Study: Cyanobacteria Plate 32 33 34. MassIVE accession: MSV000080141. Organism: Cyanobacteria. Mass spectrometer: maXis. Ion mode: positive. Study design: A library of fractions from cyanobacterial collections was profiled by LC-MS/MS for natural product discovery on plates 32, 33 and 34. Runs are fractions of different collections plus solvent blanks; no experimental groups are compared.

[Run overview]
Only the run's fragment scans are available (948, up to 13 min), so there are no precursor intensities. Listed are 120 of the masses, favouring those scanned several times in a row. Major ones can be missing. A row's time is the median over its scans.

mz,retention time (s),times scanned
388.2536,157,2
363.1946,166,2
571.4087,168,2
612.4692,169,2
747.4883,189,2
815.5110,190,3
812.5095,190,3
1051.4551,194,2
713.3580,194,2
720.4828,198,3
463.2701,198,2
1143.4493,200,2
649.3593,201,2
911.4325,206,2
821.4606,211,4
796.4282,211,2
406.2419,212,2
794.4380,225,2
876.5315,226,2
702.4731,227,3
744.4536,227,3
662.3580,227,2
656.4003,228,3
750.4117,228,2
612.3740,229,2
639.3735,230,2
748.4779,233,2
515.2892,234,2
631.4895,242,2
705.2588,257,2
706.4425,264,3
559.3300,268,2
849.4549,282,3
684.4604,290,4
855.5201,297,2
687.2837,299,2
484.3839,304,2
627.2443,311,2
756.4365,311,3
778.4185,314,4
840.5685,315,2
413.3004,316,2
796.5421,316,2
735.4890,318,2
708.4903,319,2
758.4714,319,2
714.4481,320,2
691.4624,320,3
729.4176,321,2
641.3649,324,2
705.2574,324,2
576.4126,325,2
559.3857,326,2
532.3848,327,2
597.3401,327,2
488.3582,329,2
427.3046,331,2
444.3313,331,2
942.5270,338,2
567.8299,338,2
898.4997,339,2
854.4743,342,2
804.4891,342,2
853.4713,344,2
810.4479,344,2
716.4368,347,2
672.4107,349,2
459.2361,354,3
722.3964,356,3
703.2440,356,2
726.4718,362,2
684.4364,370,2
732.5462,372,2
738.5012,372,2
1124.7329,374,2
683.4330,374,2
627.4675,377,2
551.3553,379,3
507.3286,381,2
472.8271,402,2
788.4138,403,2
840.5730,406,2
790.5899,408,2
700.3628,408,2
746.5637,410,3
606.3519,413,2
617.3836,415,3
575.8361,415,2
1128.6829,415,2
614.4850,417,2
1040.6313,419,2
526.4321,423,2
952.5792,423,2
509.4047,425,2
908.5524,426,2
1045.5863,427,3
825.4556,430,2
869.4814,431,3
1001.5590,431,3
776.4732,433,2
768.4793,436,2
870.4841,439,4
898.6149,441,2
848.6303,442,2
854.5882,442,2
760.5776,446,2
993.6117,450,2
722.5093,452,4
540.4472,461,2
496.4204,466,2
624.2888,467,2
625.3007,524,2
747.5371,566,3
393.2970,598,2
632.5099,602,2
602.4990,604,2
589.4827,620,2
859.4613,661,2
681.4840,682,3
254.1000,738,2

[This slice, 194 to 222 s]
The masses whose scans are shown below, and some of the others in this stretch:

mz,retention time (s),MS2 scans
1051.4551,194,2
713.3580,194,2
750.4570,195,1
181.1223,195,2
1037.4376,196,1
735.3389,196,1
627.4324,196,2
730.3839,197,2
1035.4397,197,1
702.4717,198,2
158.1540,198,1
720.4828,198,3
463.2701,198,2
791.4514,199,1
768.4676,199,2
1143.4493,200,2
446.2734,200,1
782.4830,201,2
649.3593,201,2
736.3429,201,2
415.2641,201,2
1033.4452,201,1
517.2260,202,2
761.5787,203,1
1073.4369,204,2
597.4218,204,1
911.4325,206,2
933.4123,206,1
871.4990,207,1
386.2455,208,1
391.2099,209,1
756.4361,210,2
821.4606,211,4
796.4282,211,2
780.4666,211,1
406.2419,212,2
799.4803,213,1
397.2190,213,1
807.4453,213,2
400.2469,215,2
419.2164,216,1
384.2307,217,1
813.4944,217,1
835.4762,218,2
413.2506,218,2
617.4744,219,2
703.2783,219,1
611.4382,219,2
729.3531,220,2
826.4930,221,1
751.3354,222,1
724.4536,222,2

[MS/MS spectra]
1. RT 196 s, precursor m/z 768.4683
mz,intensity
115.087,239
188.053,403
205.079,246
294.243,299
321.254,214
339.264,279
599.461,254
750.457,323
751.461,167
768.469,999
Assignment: Losses from the precursor: H2O to 750.457. By mass alone: 115.087 C5H11N2O+. Formula: undetermined. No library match.

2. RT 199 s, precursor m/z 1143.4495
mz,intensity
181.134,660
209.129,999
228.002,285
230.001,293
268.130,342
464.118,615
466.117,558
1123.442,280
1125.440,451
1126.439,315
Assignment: Losses from the precursor: H2O to 1125.440, HF to 1123.442. Formula: undetermined. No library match.

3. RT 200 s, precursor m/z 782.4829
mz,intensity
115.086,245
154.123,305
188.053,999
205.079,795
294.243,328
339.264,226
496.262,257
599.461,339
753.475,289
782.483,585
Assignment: By mass alone: 115.086 C5H11N2O+. Formula: undetermined. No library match.

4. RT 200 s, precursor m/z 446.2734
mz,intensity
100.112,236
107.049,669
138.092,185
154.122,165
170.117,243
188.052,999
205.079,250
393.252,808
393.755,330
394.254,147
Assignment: By mass alone: 100.112 C6H14N+. Formula: undetermined. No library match.

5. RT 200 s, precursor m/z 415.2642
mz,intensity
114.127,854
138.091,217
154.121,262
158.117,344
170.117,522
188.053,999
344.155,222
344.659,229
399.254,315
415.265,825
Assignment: By mass alone: 114.127 C7H16N+. Formula: undetermined. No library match.

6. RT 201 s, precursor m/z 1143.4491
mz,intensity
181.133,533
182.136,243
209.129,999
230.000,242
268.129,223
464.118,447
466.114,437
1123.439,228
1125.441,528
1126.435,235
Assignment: Losses from the precursor: H2O to 1125.441, HF to 1123.439. Formula: undetermined. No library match.

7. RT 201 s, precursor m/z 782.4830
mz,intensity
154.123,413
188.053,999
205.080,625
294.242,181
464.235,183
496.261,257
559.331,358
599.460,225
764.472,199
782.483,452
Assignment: Losses from the precursor: H2O to 764.472. Formula: undetermined. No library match.

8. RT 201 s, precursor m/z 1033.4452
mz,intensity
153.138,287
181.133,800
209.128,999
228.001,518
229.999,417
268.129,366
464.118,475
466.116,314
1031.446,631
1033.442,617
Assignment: By mass alone: 153.138 C9H17N2+. Formula: undetermined. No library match.

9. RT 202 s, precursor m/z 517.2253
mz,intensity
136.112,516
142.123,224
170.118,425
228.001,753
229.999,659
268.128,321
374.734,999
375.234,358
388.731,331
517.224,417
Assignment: By mass alone: 170.118 C9H16NO2+, 136.112 C9H14N+. Formula: undetermined. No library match.

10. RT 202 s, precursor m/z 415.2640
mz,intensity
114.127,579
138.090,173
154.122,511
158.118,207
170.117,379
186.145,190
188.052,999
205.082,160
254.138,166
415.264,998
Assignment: By mass alone: 158.118 C8H16NO2+, 114.127 C7H16N+. Formula: undetermined. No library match.

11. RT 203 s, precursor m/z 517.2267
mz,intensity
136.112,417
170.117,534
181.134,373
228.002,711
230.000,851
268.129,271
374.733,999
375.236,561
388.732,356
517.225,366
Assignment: By mass alone: 136.112 C9H14N+. Formula: undetermined. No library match.

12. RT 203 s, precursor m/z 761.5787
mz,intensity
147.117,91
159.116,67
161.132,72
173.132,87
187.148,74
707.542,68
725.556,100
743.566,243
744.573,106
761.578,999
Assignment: C42H81O11+; most likely C42H80O11 as [M+H]+. No structure assigned.
Fragment ions:
- m/z 147.117 C11H15+
- m/z 159.116 C12H15+
- m/z 161.132 C12H17+
- m/z 173.132 C13H17+
- m/z 187.148 C14H19+
- m/z 707.542 C42H75O8+ (3 H2O lost)
- m/z 725.556 C42H77O9+ (2 H2O lost)
- m/z 743.566 C42H79O10+ (H2O lost)
- m/z 761.578 C42H81O11+ (precursor)
Candidates for C42H80O11 [M+H]+, with the chance of each:
- Caylobolide B, CCCCC(C)C1CC(O)CCCC(O)CC(O)CC(O)CCCC(O)CCCC(O)CCCC(O)CCCC(O)CC(O)CCCC(C)=CC(=O)O1: 12%
- not listed: 88%

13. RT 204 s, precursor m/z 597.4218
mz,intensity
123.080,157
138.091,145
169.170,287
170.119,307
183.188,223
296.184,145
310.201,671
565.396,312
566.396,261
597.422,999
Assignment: Losses from the precursor: CH4O to 565.396. By mass alone: 170.119 C9H16NO2+, 169.170 C10H21N2+. Formula: undetermined. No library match.

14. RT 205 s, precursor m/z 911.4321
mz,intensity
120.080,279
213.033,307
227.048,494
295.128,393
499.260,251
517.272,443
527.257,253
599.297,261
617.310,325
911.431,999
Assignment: By mass alone: 120.080 C8H10N+. Commonly read as 120.080 (phenylalanine immonium), though other structures fit. Formula: undetermined. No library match.

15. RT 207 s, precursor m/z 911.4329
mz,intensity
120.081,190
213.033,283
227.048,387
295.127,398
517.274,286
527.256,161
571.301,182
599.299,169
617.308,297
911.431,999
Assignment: By mass alone: 120.081 C8H10N+. Commonly read as 120.081 (phenylalanine immonium), though other structures fit. Formula: undetermined. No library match.

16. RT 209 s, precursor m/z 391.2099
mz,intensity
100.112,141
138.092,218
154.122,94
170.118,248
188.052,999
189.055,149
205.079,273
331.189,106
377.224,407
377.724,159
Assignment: Losses from the precursor: C2H4O2 to 331.189. By mass alone: 170.118 C9H16NO2+, 138.092 C8H12NO+, 100.112 C6H14N+. Formula: undetermined. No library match.

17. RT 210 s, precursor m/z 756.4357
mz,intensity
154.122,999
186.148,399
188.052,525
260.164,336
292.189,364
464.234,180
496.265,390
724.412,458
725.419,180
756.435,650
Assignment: C40H62N5O7S+; most likely C40H61N5O7S as [M+H]+. No structure assigned.
Fragment ions:
- m/z 154.122 C9H16NO+
- m/z 186.148 C10H20NO2+
- m/z 260.164 C16H22NO2+
- m/z 496.265 C28H38N3O3S+
- m/z 724.412 C39H58N5O6S+ (CH4O lost)
- m/z 725.419 C39H59N5O6S+•
- m/z 756.435 C40H62N5O7S+ (precursor)

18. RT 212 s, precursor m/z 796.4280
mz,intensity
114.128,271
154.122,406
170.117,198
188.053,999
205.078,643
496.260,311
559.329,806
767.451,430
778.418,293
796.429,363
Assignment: Losses from the precursor: H2O to 778.418. By mass alone: 114.128 C7H16N+. Formula: undetermined. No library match.

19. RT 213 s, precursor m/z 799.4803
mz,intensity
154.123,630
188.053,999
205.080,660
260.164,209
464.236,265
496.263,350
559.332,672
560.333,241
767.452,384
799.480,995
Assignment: C42H67N6O7S+; most likely C42H66N6O7S as [M+H]+. No structure assigned.
Fragment ions:
- m/z 154.123 C9H16NO+
- m/z 188.053 C11H10NS+
- m/z 205.080 C11H13N2S+
- m/z 260.164 C16H22NO2+
- m/z 496.263 C28H38N3O3S+
- m/z 767.452 C41H63N6O6S+ (CH4O lost)
- m/z 799.480 C42H67N6O7S+ (precursor)

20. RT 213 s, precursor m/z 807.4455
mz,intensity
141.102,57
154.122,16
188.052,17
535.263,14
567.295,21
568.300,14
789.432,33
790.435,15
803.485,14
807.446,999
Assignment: Losses from the precursor: H2O to 789.432. Formula: undetermined. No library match.

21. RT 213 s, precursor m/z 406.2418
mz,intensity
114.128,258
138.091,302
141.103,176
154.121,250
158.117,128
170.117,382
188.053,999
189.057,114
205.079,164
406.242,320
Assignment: By mass alone: 141.103 C7H13N2O+, 114.128 C7H16N+. Formula: undetermined. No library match.

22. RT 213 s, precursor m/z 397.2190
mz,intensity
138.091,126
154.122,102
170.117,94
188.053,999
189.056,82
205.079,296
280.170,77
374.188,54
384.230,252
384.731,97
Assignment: Ion formula C19H34NaO7+; adduct and structure open. Another ion of the same compound would help confirm this. Much of the strong signal is not assigned to this ion.

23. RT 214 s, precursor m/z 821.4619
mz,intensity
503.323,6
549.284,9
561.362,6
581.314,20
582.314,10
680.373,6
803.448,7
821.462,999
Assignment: Appears at about the same time as scan 19, and together they fit one molecule, C42H66N6O7S, as [M+H]+ there and [M+Na]+ here. So this ion is probably C42H66N6NaO7S+.
Fragment ions:
- m/z 803.448 C42H64N6NaO6S+ (H2O lost)
- m/z 821.462 C42H66N6NaO7S+ (precursor)

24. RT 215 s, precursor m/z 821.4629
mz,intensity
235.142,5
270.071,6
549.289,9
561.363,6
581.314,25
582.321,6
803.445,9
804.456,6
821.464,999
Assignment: Elutes with scan 19, and the two masses fit one molecule, C42H66N6O7S, as [M+H]+ there and [M+Na]+ here. So this ion is probably C42H66N6NaO7S+.
Fragment ions:
- m/z 235.142 C11H20N2NaO2+
- m/z 803.445 C42H64N6NaO6S+ (H2O lost)
- m/z 804.456 C42H65N6NaO6S+•
- m/z 821.464 C42H66N6NaO7S+ (precursor)

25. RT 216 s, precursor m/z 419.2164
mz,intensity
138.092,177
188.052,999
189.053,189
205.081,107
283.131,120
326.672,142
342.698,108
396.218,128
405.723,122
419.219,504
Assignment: By mass alone: 138.092 C8H12NO+. Formula: undetermined. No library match.

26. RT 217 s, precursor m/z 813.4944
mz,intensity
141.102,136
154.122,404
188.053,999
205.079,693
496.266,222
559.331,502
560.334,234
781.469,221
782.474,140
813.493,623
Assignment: C43H69N6O7S+; most likely C43H68N6O7S as [M+H]+. No structure assigned.
Fragment ions:
- m/z 141.102 C7H13N2O+
- m/z 188.053 C11H10NS+
- m/z 205.079 C11H13N2S+
- m/z 496.266 C28H38N3O3S+
- m/z 781.469 C42H65N6O6S+ (CH4O lost)
- m/z 782.474 C42H66N6O6S+•
- m/z 813.493 C43H69N6O7S+ (precursor)
Candidates for C43H68N6O7S [M+H]+, with the chance of each:
- CCC(C)C(C(CC(=O)N1CCCC1C(OC)C(C)C(=O)NC(Cc1ccccc1)c1nccs1)OC)N(C)C(=O)C(NC(=O)C(C(C)C)N(C)C(C)=O)C(C)C: 10%
- not listed: 90%

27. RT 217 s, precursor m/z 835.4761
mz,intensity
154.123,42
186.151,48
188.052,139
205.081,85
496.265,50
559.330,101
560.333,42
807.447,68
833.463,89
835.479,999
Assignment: Appears at about the same time as scan 26, and the two masses fit one molecule, C43H68N6O7S, as [M+H]+ there and [M+Na]+ here. The ion is then C43H68N6NaO7S+.
Fragment ions:
- m/z 154.123 C9H16NO+
- m/z 807.447 C41H64N6NaO7S+ (C2H4 lost)
- m/z 835.479 C43H68N6NaO7S+ (precursor)

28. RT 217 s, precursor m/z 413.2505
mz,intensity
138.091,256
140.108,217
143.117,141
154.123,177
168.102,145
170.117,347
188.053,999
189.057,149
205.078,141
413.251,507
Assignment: By mass alone: 140.108 C8H14NO+. Formula: undetermined. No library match.

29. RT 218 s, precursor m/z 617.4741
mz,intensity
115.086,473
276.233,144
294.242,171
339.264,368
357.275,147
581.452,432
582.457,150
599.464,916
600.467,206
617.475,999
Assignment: Losses from the precursor: H2O to 599.464, 2 H2O to 581.452. Candidate ion formulas, none certain: C33H65N2O8+, score 0.68. Top candidate: [M+H]+ of C33H64N2O8. If C33H65N2O8+: peaks explained: 599.464 C33H63N2O7+, 581.452 C33H61N2O6+, 357.275 C19H37N2O4+, 339.264 C19H35N2O3+, 294.242 C18H32NO2+, 276.233 C18H30NO+, 115.086 C5H11N2O+. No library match.

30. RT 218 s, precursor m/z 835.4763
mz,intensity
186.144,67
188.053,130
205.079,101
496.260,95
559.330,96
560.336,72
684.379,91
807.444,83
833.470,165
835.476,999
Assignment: Elutes with scan 26, and the two masses fit one molecule, C43H68N6O7S, as [M+H]+ there and [M+Na]+ here. That would make the ion C43H68N6NaO7S+.
Fragment ions:
- m/z 807.444 C41H64N6NaO7S+ (C2H4 lost)

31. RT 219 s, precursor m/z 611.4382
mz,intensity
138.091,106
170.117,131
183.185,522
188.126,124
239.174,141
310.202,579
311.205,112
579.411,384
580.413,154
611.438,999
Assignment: Losses from the precursor: CH4O to 579.411. Formula: undetermined. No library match.

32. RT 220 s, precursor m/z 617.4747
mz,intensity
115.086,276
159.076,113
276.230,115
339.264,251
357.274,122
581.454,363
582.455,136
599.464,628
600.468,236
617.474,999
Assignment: Losses from the precursor: H2O to 599.464, 2 H2O to 581.454. By mass alone: 159.076 C6H11N2O3+, 115.086 C5H11N2O+. Formula: undetermined. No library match.

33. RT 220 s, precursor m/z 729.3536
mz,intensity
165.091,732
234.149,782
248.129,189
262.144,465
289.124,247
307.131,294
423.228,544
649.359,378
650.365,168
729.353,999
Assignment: Formula: undetermined. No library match.

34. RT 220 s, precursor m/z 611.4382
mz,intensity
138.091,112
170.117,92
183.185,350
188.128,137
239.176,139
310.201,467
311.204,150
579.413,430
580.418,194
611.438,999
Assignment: Losses from the precursor: CH4O to 579.413. Candidate ion formulas, none certain: C32H59N4O7+, score 0.14. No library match.

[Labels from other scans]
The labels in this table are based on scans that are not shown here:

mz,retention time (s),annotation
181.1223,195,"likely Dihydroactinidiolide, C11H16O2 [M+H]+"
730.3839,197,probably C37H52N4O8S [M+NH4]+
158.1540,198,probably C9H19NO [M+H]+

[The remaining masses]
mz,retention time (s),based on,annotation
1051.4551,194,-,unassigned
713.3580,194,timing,probably [M+H]+ of the molecule that gives 730.3839 (C37H52N4O8S)
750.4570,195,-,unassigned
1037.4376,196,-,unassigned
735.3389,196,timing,probably [M+Na]+ of the molecule that gives 730.3839 (C37H52N4O8S)
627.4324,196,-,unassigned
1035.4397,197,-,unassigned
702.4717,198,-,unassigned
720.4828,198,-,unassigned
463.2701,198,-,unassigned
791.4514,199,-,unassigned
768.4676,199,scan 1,unassigned
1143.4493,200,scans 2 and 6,unassigned
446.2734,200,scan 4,unassigned
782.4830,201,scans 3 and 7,unassigned
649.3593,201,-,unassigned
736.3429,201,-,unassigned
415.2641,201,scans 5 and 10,unassigned
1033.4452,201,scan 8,unassigned
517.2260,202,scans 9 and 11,unassigned
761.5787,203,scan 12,probably C42H80O11 [M+H]+
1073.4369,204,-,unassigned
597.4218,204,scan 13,unassigned
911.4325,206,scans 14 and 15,unassigned
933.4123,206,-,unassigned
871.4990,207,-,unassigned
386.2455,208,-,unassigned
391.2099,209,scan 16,unassigned
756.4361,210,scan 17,probably C40H61N5O7S [M+H]+
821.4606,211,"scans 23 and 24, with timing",probably [M+Na]+ of the molecule that gives 799.4803 (C42H66N6O7S)
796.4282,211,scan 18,unassigned
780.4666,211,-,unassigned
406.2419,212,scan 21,unassigned
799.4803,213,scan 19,probably C42H66N6O7S [M+H]+
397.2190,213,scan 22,probably C19H34NaO7+ (the spectrum may be mixed)
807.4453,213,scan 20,unassigned
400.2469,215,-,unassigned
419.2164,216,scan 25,unassigned
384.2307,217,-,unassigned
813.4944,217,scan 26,probably C43H68N6O7S [M+H]+
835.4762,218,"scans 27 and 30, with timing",probably [M+Na]+ of the molecule that gives 813.4944 (C43H68N6O7S)
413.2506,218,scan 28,unassigned
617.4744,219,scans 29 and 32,unassigned
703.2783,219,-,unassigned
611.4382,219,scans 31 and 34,unassigned
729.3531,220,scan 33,unassigned
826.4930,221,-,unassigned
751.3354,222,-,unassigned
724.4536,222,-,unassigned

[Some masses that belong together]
- At 197 s, 3 masses probably come from one molecule, C37H52N4O8S: 730.3839 [M+NH4]+, 713.3580 [M+H]+ and 735.3389 [M+Na]+.
- At 213 s, 2 masses probably come from one molecule, C42H66N6O7S: 799.4803 [M+H]+ and 821.4606 [M+Na]+.
- At 217 s, 2 masses probably come from one molecule, C43H68N6O7S: 813.4944 [M+H]+ and 835.4762 [M+Na]+.